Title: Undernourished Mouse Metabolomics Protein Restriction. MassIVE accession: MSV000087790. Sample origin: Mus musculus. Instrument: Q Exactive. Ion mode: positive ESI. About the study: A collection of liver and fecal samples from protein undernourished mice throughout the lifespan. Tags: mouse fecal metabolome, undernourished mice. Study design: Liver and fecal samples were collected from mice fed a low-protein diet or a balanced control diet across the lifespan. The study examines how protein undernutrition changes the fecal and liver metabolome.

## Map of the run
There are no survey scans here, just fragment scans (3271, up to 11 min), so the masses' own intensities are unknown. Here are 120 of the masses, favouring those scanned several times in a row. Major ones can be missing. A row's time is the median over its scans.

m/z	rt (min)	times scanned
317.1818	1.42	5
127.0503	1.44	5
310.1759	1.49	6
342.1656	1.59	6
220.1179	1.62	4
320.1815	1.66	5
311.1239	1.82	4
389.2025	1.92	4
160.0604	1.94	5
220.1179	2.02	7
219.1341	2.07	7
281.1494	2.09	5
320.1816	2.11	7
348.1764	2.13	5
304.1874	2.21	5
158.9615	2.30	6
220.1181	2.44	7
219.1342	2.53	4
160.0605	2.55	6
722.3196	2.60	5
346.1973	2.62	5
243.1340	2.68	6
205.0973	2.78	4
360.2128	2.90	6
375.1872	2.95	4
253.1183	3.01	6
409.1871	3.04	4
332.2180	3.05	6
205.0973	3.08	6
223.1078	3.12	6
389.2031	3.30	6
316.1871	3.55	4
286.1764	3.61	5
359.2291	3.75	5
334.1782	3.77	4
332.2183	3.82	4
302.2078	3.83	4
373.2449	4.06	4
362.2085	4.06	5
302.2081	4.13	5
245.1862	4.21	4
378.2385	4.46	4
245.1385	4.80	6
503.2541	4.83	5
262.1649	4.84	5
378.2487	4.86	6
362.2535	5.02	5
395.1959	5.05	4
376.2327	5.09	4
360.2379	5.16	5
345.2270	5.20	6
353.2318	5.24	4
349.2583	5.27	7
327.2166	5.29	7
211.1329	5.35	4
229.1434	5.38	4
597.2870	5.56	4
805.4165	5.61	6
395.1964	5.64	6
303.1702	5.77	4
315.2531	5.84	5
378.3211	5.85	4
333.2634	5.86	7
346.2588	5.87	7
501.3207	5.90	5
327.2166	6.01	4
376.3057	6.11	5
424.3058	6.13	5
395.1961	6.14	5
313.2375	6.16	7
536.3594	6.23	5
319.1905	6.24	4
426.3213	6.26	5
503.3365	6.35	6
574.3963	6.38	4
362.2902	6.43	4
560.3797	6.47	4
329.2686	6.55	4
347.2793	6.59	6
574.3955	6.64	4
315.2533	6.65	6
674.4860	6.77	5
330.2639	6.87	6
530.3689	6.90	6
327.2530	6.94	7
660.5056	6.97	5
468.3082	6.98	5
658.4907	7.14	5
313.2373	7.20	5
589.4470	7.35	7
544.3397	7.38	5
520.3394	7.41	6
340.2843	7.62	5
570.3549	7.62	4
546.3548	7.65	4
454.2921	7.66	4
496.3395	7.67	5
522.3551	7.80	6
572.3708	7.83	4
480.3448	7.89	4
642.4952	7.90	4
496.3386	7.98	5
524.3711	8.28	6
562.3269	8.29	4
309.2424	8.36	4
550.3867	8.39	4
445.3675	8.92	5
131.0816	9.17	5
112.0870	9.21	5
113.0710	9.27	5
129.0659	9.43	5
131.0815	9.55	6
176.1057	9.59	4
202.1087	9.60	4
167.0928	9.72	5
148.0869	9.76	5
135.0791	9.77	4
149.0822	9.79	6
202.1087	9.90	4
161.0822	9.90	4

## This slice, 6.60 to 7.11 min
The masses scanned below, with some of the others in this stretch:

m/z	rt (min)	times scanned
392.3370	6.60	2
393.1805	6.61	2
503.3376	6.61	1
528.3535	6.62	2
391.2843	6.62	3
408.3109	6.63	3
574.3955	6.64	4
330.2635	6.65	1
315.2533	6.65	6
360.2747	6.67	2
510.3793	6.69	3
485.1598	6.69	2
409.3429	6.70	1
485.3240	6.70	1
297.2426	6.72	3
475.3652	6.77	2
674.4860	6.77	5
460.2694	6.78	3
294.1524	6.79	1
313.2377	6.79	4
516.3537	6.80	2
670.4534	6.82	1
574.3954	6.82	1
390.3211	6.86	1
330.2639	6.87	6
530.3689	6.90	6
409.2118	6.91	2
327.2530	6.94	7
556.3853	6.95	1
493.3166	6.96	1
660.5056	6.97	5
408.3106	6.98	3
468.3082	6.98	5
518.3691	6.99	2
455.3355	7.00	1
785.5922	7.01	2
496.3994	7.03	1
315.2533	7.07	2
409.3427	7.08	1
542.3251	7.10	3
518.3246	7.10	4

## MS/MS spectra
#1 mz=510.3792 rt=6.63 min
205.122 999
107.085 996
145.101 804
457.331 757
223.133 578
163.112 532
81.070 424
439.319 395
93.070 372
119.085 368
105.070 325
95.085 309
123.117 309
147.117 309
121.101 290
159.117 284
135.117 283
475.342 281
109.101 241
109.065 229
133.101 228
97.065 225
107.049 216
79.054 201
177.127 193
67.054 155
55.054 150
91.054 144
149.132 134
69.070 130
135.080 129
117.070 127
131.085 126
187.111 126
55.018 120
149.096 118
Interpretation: The ion is C29H52NO6+. (p = 0.96).
Peak assignments:
- 475.342: C29H47O5+ (loss of H2O + NH3)
- 457.331: C29H45O4+ (loss of 2 H2O + NH3)
- 439.319: C29H43O3+
- 223.133: C13H19O3+
- 205.122: C13H17O2+
- 187.111: C13H15O+
- 177.127: C12H17O+
- 163.112: C11H15O+
- 159.117: C12H15+
- 149.132: C11H17+
- 149.096: C10H13O+
- 147.117: C11H15+
- 145.101: C11H13+
- 135.117: C10H15+
- 135.080: C9H11O+
- 133.101: C10H13+
- 131.085: C10H11+
- 123.117: C9H15+
- 121.101: C9H13+
- 119.085: C9H11+
- 117.070: C9H9+
- 109.101: C8H13+
- 109.065: C7H9O+
- 107.085: C8H11+
- 107.049: C7H7O+
- 105.070: C8H9+
- 97.065: C6H9O+
- 95.085: C7H11+
- 93.070: C7H9+
- 91.054: C7H7+
- 81.070: C6H9+
- 79.054: C6H7+
- 69.070: C5H9+
- 67.054: C5H7+
- 55.054: C4H7+
- 55.018: C3H3O+

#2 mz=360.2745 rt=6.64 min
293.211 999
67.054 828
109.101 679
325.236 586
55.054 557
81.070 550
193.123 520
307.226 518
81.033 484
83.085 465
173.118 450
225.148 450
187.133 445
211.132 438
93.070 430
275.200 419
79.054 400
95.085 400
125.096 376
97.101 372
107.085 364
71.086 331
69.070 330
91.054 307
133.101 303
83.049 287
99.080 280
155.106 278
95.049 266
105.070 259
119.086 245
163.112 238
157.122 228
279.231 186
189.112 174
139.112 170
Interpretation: Ion C19H38NO5+, likely [M+NH4]+ of C19H34O5; structure open. (p = 0.99).
Peak assignments:
- 325.236: C19H33O4+ (loss of H2O + NH3)
- 307.226: C19H31O3+ (loss of 2 H2O + NH3)
- 293.211: C18H29O3+
- 279.231: C18H31O2+
- 275.200: C18H27O2+
- 193.123: C12H17O2+
- 189.112: C9H17O4+
- 187.133: C10H19O3+
- 173.118: C9H17O3+
- 163.112: C11H15O+
- 157.122: C9H17O2+
- 155.106: C9H15O2+
- 139.112: C9H15O+
- 133.101: C10H13+
- 125.096: C8H13O+
- 119.086: C9H11+
- 109.101: C8H13+
- 107.085: C8H11+
- 105.070: C8H9+
- 99.080: C6H11O+
- 97.101: C7H13+
- 95.085: C7H11+
- 95.049: C6H7O+
- 93.070: C7H9+
- 91.054: C7H7+
- 83.085: C6H11+
- 83.049: C5H7O+
- 81.070: C6H9+
- 81.033: C5H5O+
- 79.054: C6H7+
- 71.086: C5H11+
- 69.070: C5H9+
- 67.054: C5H7+
- 55.054: C4H7+

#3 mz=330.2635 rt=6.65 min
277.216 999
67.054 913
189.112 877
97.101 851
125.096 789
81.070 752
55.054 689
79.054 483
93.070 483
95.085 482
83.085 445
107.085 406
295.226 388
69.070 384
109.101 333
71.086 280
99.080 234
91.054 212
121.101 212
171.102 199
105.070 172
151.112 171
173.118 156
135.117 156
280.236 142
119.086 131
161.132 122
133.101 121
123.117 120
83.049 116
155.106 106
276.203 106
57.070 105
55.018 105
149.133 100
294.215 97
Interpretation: The ion is C18H36NO4+. (p = 1.00). Class: Fatty Acyls.
Peak assignments:
- 295.226: C18H31O3+ (loss of H2O + NH3)
- 277.216: C18H29O2+ (loss of 2 H2O + NH3)
- 189.112: C9H17O4+
- 173.118: C9H17O3+
- 171.102: C9H15O3+
- 161.132: C12H17+
- 155.106: C9H15O2+
- 151.112: C10H15O+
- 149.133: C11H17+
- 135.117: C10H15+
- 133.101: C10H13+
- 125.096: C8H13O+
- 123.117: C9H15+
- 121.101: C9H13+
- 119.086: C9H11+
- 109.101: C8H13+
- 107.085: C8H11+
- 105.070: C8H9+
- 99.080: C6H11O+
- 97.101: C7H13+
- 95.085: C7H11+
- 93.070: C7H9+
- 91.054: C7H7+
- 83.085: C6H11+
- 83.049: C5H7O+
- 81.070: C6H9+
- 79.054: C6H7+
- 71.086: C5H11+
- 69.070: C5H9+
- 67.054: C5H7+
- 57.070: C4H9+
- 55.054: C4H7+
- 55.018: C3H3O+

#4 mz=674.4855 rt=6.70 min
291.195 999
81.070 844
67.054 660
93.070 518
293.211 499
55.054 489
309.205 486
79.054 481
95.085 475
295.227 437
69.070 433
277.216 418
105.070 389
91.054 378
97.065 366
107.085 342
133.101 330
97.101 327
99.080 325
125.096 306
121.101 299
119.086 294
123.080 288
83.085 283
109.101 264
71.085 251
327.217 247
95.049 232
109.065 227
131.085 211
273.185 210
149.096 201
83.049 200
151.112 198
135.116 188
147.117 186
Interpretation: By mass alone: 151.112 C10H15O+, 149.096 C10H13O+, 147.117 C11H15+, 135.116 C10H15+, 133.101 C10H13+, 131.085 C10H11+, 125.096 C8H13O+, 123.080 C8H11O+, 121.101 C9H13+, 119.086 C9H11+, 109.101 C8H13+, 109.065 C7H9O+, 107.085 C8H11+, 105.070 C8H9+, 99.080 C6H11O+, 97.101 C7H13+, 97.065 C6H9O+, 95.085 C7H11+, 95.049 C6H7O+, 93.070 C7H9+, 91.054 C7H7+, 83.085 C6H11+, 83.049 C5H7O+, 81.070 C6H9+, 79.054 C6H7+, 71.085 C5H11+, 69.070 C5H9+, 67.054 C5H7+, 55.054 C4H7+. Ranked ion formulas (unconfirmed): C36H68NO10+, score 0.17.

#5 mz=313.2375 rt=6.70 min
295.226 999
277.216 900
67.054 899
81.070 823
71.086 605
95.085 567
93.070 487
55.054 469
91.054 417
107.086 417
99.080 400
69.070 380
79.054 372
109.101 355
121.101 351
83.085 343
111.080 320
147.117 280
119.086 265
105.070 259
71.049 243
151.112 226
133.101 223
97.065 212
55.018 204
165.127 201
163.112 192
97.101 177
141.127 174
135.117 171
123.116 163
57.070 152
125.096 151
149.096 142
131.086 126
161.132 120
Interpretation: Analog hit: FA 18:3;O | [M+H]+ | delta +18.0106 | +H2O. That gives C18H33O4+. Suggests water added: a hydrated form, or a less dehydrated ion of the same compound. The scaffold is a hypothesis.
Peak assignments:
- 295.226: C18H31O3+ (loss of H2O)
- 277.216: C18H29O2+ (loss of 2 H2O)
- 165.127: C11H17O+
- 163.112: C11H15O+
- 161.132: C12H17+
- 151.112: C10H15O+
- 149.096: C10H13O+
- 147.117: C11H15+
- 141.127: C9H17O+
- 135.117: C10H15+
- 133.101: C10H13+
- 131.086: C10H11+
- 125.096: C8H13O+
- 123.116: C9H15+
- 121.101: C9H13+
- 119.086: C9H11+
- 111.080: C7H11O+
- 109.101: C8H13+
- 107.086: C8H11+
- 105.070: C8H9+
- 99.080: C6H11O+
- 97.101: C7H13+
- 97.065: C6H9O+
- 95.085: C7H11+
- 93.070: C7H9+
- 91.054: C7H7+
- 83.085: C6H11+
- 81.070: C6H9+
- 79.054: C6H7+
- 71.086: C5H11+
- 71.049: C4H7O+
- 69.070: C5H9+
- 67.054: C5H7+
- 57.070: C4H9+
- 55.054: C4H7+

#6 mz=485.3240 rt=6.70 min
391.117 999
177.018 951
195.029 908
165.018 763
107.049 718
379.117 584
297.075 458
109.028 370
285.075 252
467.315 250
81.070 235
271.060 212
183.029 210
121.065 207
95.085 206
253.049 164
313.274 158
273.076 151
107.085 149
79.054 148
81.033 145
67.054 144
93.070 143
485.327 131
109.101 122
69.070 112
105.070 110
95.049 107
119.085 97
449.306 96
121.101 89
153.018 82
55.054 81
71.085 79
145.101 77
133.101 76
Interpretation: By mass alone: 145.101 C11H13+, 133.101 C10H13+, 121.101 C9H13+, 121.065 C8H9O+, 119.085 C9H11+, 109.101 C8H13+, 109.028 C6H5O2+, 107.085 C8H11+, 107.049 C7H7O+, 105.070 C8H9+, 95.085 C7H11+, 95.049 C6H7O+, 93.070 C7H9+, 81.070 C6H9+, 81.033 C5H5O+, 79.054 C6H7+, 71.085 C5H11+, 69.070 C5H9+, 67.054 C5H7+, 55.054 C4H7+.

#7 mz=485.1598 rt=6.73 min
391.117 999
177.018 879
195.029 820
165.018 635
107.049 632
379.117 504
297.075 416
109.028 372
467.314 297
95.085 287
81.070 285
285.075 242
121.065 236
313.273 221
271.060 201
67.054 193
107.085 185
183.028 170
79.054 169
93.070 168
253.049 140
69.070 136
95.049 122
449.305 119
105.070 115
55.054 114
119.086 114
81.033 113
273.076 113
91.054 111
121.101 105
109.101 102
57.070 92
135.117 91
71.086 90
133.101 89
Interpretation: Ion C29H25O7+, likely [M+H]+ of C29H24O7; structure open. (p = 0.98).
Peak assignments:
- 391.117: C23H19O6+ (loss of C6H6O)
- 379.117: C22H19O6+
- 297.075: C17H13O5+
- 285.075: C16H13O5+
- 273.076: C15H13O5+
- 271.060: C15H11O5+
- 253.049: C15H9O4+
- 195.029: C9H7O5+
- 183.028: C8H7O5+
- 177.018: C9H5O4+
- 165.018: C8H5O4+
- 135.117: C10H15+
- 133.101: C10H13+
- 121.101: C9H13+
- 121.065: C8H9O+
- 119.086: C9H11+
- 109.101: C8H13+
- 109.028: C6H5O2+
- 107.085: C8H11+
- 107.049: C7H7O+
- 105.070: C8H9+
- 95.085: C7H11+
- 95.049: C6H7O+
- 93.070: C7H9+
- 91.054: C7H7+
- 81.070: C6H9+
- 81.033: C5H5O+
- 79.054: C6H7+
- 71.086: C5H11+
- 69.070: C5H9+
- 67.054: C5H7+
- 57.070: C4H9+
- 55.054: C4H7+

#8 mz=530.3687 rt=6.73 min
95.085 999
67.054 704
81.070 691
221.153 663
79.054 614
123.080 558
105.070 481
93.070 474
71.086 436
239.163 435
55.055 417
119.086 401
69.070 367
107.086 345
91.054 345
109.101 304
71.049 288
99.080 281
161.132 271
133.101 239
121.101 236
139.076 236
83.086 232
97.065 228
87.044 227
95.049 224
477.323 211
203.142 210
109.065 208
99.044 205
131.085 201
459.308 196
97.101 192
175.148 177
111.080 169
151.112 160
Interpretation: Formula only (level 4): C28H48O8, [M+NH4]+.
Peak assignments:
- 239.163: C14H23O3+
- 221.153: C14H21O2+
- 203.142: C14H19O+
- 175.148: C13H19+
- 161.132: C12H17+
- 151.112: C10H15O+
- 139.076: C8H11O2+
- 133.101: C10H13+
- 131.085: C10H11+
- 123.080: C8H11O+
- 121.101: C9H13+
- 119.086: C9H11+
- 111.080: C7H11O+
- 109.101: C8H13+
- 109.065: C7H9O+
- 107.086: C8H11+
- 105.070: C8H9+
- 99.080: C6H11O+
- 99.044: C5H7O2+
- 97.101: C7H13+
- 97.065: C6H9O+
- 95.085: C7H11+
- 95.049: C6H7O+
- 93.070: C7H9+
- 91.054: C7H7+
- 87.044: C4H7O2+
- 83.086: C6H11+
- 81.070: C6H9+
- 79.054: C6H7+
- 71.086: C5H11+
- 71.049: C4H7O+
- 69.070: C5H9+
- 67.054: C5H7+
- 55.055: C4H7+

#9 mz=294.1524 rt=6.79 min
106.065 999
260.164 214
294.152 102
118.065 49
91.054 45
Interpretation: Ion C16H24NO2S+, likely [M+H]+ of C16H23NO2S; structure open. (p = 0.91).
Peak assignments:
- 294.152: precursor
- 260.164: C16H22NO2+ (loss of H2S)
- 118.065: C8H8N+
- 106.065: C7H8N+
- 91.054: C7H7+

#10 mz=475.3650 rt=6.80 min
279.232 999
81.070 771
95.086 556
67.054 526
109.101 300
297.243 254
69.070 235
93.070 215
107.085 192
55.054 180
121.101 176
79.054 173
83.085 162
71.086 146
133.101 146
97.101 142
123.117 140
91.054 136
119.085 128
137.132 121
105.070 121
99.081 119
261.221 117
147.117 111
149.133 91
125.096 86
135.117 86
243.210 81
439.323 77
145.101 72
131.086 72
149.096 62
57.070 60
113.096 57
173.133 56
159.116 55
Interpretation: By mass alone: 173.133 C13H17+, 159.116 C12H15+, 149.133 C11H17+, 149.096 C10H13O+, 147.117 C11H15+, 145.101 C11H13+, 137.132 C10H17+, 135.117 C10H15+, 133.101 C10H13+, 131.086 C10H11+, 125.096 C8H13O+, 123.117 C9H15+, 121.101 C9H13+, 119.085 C9H11+, 113.096 C7H13O+, 109.101 C8H13+, 107.085 C8H11+, 105.070 C8H9+, 99.081 C6H11O+, 97.101 C7H13+, 95.086 C7H11+, 93.070 C7H9+, 91.054 C7H7+, 83.085 C6H11+, 81.070 C6H9+, 79.054 C6H7+, 71.086 C5H11+, 69.070 C5H9+, 67.054 C5H7+, 57.070 C4H9+, 55.054 C4H7+. Ranked ion formulas (unconfirmed): C27H47N4O3+, score 0.15.

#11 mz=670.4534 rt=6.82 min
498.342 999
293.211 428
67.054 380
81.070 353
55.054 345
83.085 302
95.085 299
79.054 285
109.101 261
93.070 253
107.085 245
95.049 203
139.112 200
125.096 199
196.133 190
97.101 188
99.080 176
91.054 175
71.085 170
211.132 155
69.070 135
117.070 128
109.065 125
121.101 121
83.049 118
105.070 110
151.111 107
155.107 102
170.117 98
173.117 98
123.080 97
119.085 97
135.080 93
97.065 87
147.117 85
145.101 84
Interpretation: Ranked ion formulas (unconfirmed): C36H64NO10+, score 0.55. Under C36H64NO10+: fragment formulas: 498.342 C27H48NO7+, 293.211 C18H29O3+, 211.132 C12H19O3+, 196.133 C11H18NO2+, 173.117 C9H17O3+, 170.117 C9H16NO2+, 155.107 C9H15O2+, 151.111 C10H15O+, 147.117 C11H15+, 145.101 C11H13+, 139.112 C9H15O+, 135.080 C9H11O+, 125.096 C8H13O+, 123.080 C8H11O+, 121.101 C9H13+, 119.085 C9H11+, 117.070 C9H9+, 109.101 C8H13+, 109.065 C7H9O+, 107.085 C8H11+, 105.070 C8H9+, 99.080 C6H11O+, 97.101 C7H13+, 97.065 C6H9O+, 95.085 C7H11+, 95.049 C6H7O+, 93.070 C7H9+, 91.054 C7H7+, 83.085 C6H11+, 83.049 C5H7O+, 81.070 C6H9+, 79.054 C6H7+, 71.085 C5H11+, 69.070 C5H9+, 67.054 C5H7+, 55.054 C4H7+.

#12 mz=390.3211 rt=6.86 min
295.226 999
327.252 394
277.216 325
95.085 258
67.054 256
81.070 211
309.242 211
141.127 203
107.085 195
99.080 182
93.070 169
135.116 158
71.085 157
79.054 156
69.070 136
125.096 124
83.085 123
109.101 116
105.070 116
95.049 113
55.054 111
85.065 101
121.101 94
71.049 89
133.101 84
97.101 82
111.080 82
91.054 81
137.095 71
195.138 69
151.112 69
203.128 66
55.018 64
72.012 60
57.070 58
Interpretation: The ion is C21H44NO5+. This ion alone may not settle the call. (p = 0.92).
Peak assignments:
- 327.252: C19H35O4+
- 309.242: C19H33O3+
- 295.226: C18H31O3+
- 277.216: C18H29O2+
- 203.128: C10H19O4+
- 195.138: C12H19O2+
- 151.112: C10H15O+
- 141.127: C9H17O+
- 137.095: C9H13O+
- 135.116: C10H15+
- 133.101: C10H13+
- 125.096: C8H13O+
- 121.101: C9H13+
- 111.080: C7H11O+
- 109.101: C8H13+
- 107.085: C8H11+
- 105.070: C8H9+
- 99.080: C6H11O+
- 97.101: C7H13+
- 95.085: C7H11+
- 95.049: C6H7O+
- 93.070: C7H9+
- 91.054: C7H7+
- 85.065: C5H9O+
- 83.085: C6H11+
- 81.070: C6H9+
- 79.054: C6H7+
- 71.085: C5H11+
- 71.049: C4H7O+
- 69.070: C5H9+
- 67.054: C5H7+
- 57.070: C4H9+
- 55.054: C4H7+
- 55.018: C3H3O+

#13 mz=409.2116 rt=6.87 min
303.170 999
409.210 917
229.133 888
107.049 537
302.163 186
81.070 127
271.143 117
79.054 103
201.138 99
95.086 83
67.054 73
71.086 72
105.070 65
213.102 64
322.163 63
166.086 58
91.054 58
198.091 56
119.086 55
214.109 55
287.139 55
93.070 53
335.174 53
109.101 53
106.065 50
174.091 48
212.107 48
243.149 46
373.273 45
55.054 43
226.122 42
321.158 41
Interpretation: Tentative composition C24H29N2O4+. (p = 0.65).
Peak assignments:
- 409.210: precursor
- 321.158: C20H21N2O2+ (loss of C4H8O2)
- 303.170: C17H23N2O3+
- 302.163: C17H22N2O3+•
- 287.139: C16H19N2O3+
- 243.149: C15H19N2O+
- 229.133: C14H17N2O+
- 226.122: C15H16NO+
- 213.102: C13H13N2O+
- 212.107: C14H14NO+
- 201.138: C13H17N2+
- 198.091: C13H12NO+
- 174.091: C11H12NO+
- 166.086: C9H12NO2+
- 119.086: C9H11+
- 109.101: C8H13+
- 107.049: C7H7O+
- 106.065: C7H8N+
- 105.070: C8H9+
- 95.086: C7H11+
- 93.070: C7H9+
- 91.054: C7H7+
- 81.070: C6H9+
- 79.054: C6H7+
- 71.086: C5H11+
- 67.054: C5H7+
- 55.054: C4H7+

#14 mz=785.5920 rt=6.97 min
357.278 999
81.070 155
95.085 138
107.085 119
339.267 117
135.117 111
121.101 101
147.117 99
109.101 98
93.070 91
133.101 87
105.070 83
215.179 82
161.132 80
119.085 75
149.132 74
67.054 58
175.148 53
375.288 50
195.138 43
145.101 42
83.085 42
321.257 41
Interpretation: The ion is C48H81O8+. (p = 1.00).
Peak assignments:
- 375.288: C24H39O3+
- 357.278: C24H37O2+
- 339.267: C24H35O+
- 321.257: C24H33+
- 215.179: C16H23+
- 195.138: C12H19O2+
- 175.148: C13H19+
- 161.132: C12H17+
- 149.132: C11H17+
- 147.117: C11H15+
- 145.101: C11H13+
- 135.117: C10H15+
- 133.101: C10H13+
- 121.101: C9H13+
- 119.085: C9H11+
- 109.101: C8H13+
- 107.085: C8H11+
- 105.070: C8H9+
- 95.085: C7H11+
- 93.070: C7H9+
- 83.085: C6H11+
- 81.070: C6H9+
- 67.054: C5H7+

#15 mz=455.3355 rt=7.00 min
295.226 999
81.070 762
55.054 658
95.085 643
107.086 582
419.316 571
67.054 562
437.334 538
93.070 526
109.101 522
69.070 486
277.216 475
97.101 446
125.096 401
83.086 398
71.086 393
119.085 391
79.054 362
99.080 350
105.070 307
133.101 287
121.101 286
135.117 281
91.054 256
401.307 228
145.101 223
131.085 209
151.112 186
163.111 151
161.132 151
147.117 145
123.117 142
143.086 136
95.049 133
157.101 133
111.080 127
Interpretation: Formula only (level 4): C26H46O6, [M+H]+.
Peak assignments:
- 419.316: C26H43O4+ (loss of 2 H2O)
- 295.226: C18H31O3+
- 277.216: C18H29O2+
- 163.111: C11H15O+
- 161.132: C12H17+
- 157.101: C12H13+
- 151.112: C10H15O+
- 147.117: C11H15+
- 145.101: C11H13+
- 143.086: C11H11+
- 135.117: C10H15+
- 133.101: C10H13+
- 131.085: C10H11+
- 125.096: C8H13O+
- 123.117: C9H15+
- 121.101: C9H13+
- 119.085: C9H11+
- 111.080: C7H11O+
- 109.101: C8H13+
- 107.086: C8H11+
- 105.070: C8H9+
- 99.080: C6H11O+
- 97.101: C7H13+
- 95.085: C7H11+
- 95.049: C6H7O+
- 93.070: C7H9+
- 91.054: C7H7+
- 83.086: C6H11+
- 81.070: C6H9+
- 79.054: C6H7+
- 71.086: C5H11+
- 69.070: C5H9+
- 67.054: C5H7+
- 55.054: C4H7+

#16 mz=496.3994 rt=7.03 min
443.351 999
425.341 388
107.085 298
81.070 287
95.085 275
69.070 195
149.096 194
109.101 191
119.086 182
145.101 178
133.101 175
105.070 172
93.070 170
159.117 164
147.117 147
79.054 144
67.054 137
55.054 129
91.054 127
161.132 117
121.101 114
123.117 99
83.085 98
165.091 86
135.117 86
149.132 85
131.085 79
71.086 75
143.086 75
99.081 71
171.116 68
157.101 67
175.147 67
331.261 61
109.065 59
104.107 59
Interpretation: The ion is C29H54NO5+. (p = 1.00).
Peak assignments:
- 443.351: C29H47O3+ (loss of 2 H2O + NH3)
- 425.341: C29H45O2+
- 175.147: C13H19+
- 171.116: C13H15+
- 165.091: C10H13O2+
- 161.132: C12H17+
- 159.117: C12H15+
- 157.101: C12H13+
- 149.132: C11H17+
- 149.096: C10H13O+
- 147.117: C11H15+
- 145.101: C11H13+
- 143.086: C11H11+
- 135.117: C10H15+
- 133.101: C10H13+
- 131.085: C10H11+
- 123.117: C9H15+
- 121.101: C9H13+
- 119.086: C9H11+
- 109.101: C8H13+
- 109.065: C7H9O+
- 107.085: C8H11+
- 105.070: C8H9+
- 99.081: C6H11O+
- 95.085: C7H11+
- 93.070: C7H9+
- 91.054: C7H7+
- 83.085: C6H11+
- 81.070: C6H9+
- 79.054: C6H7+
- 71.086: C5H11+
- 69.070: C5H9+
- 67.054: C5H7+
- 55.054: C4H7+

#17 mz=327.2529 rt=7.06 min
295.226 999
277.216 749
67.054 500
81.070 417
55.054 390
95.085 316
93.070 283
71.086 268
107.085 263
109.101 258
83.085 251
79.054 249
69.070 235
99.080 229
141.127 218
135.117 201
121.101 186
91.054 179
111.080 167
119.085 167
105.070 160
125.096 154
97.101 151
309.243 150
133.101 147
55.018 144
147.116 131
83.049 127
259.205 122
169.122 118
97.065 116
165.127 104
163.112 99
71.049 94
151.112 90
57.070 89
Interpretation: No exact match. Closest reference: FA 18:1;O methyl ester ([M+H-H2O]+ 295.2632), shifted by +31.9898 (+O2). Ion formula C19H35O4+. Treat the relationship as a lead only.
Peak assignments:
- 295.226: C18H31O3+ (loss of CH4O)
- 277.216: C18H29O2+
- 169.122: C10H17O2+
- 165.127: C11H17O+
- 151.112: C10H15O+
- 147.116: C11H15+
- 135.117: C10H15+
- 133.101: C10H13+
- 125.096: C8H13O+
- 121.101: C9H13+
- 119.085: C9H11+
- 111.080: C7H11O+
- 109.101: C8H13+
- 107.085: C8H11+
- 105.070: C8H9+
- 97.101: C7H13+
- 97.065: C6H9O+
- 95.085: C7H11+
- 93.070: C7H9+
- 91.054: C7H7+
- 83.085: C6H11+
- 81.070: C6H9+
- 79.054: C6H7+
- 71.086: C5H11+
- 69.070: C5H9+
- 67.054: C5H7+
- 57.070: C4H9+
- 55.054: C4H7+

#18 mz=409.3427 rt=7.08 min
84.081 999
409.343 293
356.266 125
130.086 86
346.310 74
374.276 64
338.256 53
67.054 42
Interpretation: Ion C24H45N2O3+, likely [M+H]+ of C24H44N2O3; structure open. (p = 0.95). Class: Carboxylic acids and derivatives.
Peak assignments:
- 409.343: precursor
- 346.310: C23H40NO+ (loss of CH5NO2)
- 130.086: C6H12NO2+
- 84.081: C5H10N+
- 67.054: C5H7+

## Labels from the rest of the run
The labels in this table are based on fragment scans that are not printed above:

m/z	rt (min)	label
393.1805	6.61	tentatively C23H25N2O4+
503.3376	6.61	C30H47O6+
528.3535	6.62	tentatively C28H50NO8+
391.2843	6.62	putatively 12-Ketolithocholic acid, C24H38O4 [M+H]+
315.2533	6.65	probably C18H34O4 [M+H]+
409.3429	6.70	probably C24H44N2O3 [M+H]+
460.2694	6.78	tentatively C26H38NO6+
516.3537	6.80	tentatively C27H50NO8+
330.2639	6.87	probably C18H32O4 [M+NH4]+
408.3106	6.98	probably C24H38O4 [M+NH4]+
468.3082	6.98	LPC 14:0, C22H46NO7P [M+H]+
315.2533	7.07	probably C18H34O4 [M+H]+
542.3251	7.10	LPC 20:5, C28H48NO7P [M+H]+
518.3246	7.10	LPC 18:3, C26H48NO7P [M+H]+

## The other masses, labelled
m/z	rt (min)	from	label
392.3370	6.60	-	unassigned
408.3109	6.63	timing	probably [M+NH4]+ of the molecule that gives 391.2843 (putatively 12-Ketolithocholic acid)
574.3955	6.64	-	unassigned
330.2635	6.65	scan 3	C18H36NO4+
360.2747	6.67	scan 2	probably C19H34O5 [M+NH4]+
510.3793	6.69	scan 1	C29H52NO6+
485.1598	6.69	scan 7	probably C29H24O7 [M+H]+
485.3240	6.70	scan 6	unassigned
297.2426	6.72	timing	probably [M+H-H2O]+ of the molecule that gives 315.2533 (C18H34O4)
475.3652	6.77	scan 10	unassigned
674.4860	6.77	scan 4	unassigned
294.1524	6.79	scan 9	probably C16H23NO2S [M+H]+
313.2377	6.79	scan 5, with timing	probably [M+H]+ of the molecule that gives 330.2639 (C18H32O4)
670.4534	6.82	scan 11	unassigned
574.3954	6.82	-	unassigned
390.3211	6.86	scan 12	probably C21H44NO5+
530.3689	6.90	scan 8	probably C28H48O8 [M+NH4]+
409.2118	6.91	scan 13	tentatively C24H29N2O4+
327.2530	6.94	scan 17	C19H35O4+
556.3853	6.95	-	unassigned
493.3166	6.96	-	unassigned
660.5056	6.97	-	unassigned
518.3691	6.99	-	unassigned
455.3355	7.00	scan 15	probably C26H46O6 [M+H]+
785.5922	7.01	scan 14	C48H81O8+
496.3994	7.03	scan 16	C29H54NO5+
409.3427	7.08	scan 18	probably C24H44N2O3 [M+H]+

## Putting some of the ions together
- At 6.62 min, 2 masses probably come from one molecule, putatively 12-Ketolithocholic acid (C24H38O4): 391.2843 [M+H]+ and 408.3109 [M+NH4]+.
- At 6.65 min, 2 masses probably come from one molecule, C18H34O4: 315.2533 [M+H]+ and 297.2426 [M+H-H2O]+.
- At 6.87 min, 2 masses probably come from one molecule, C18H32O4: 330.2639 [M+NH4]+ and 313.2377 [M+H]+.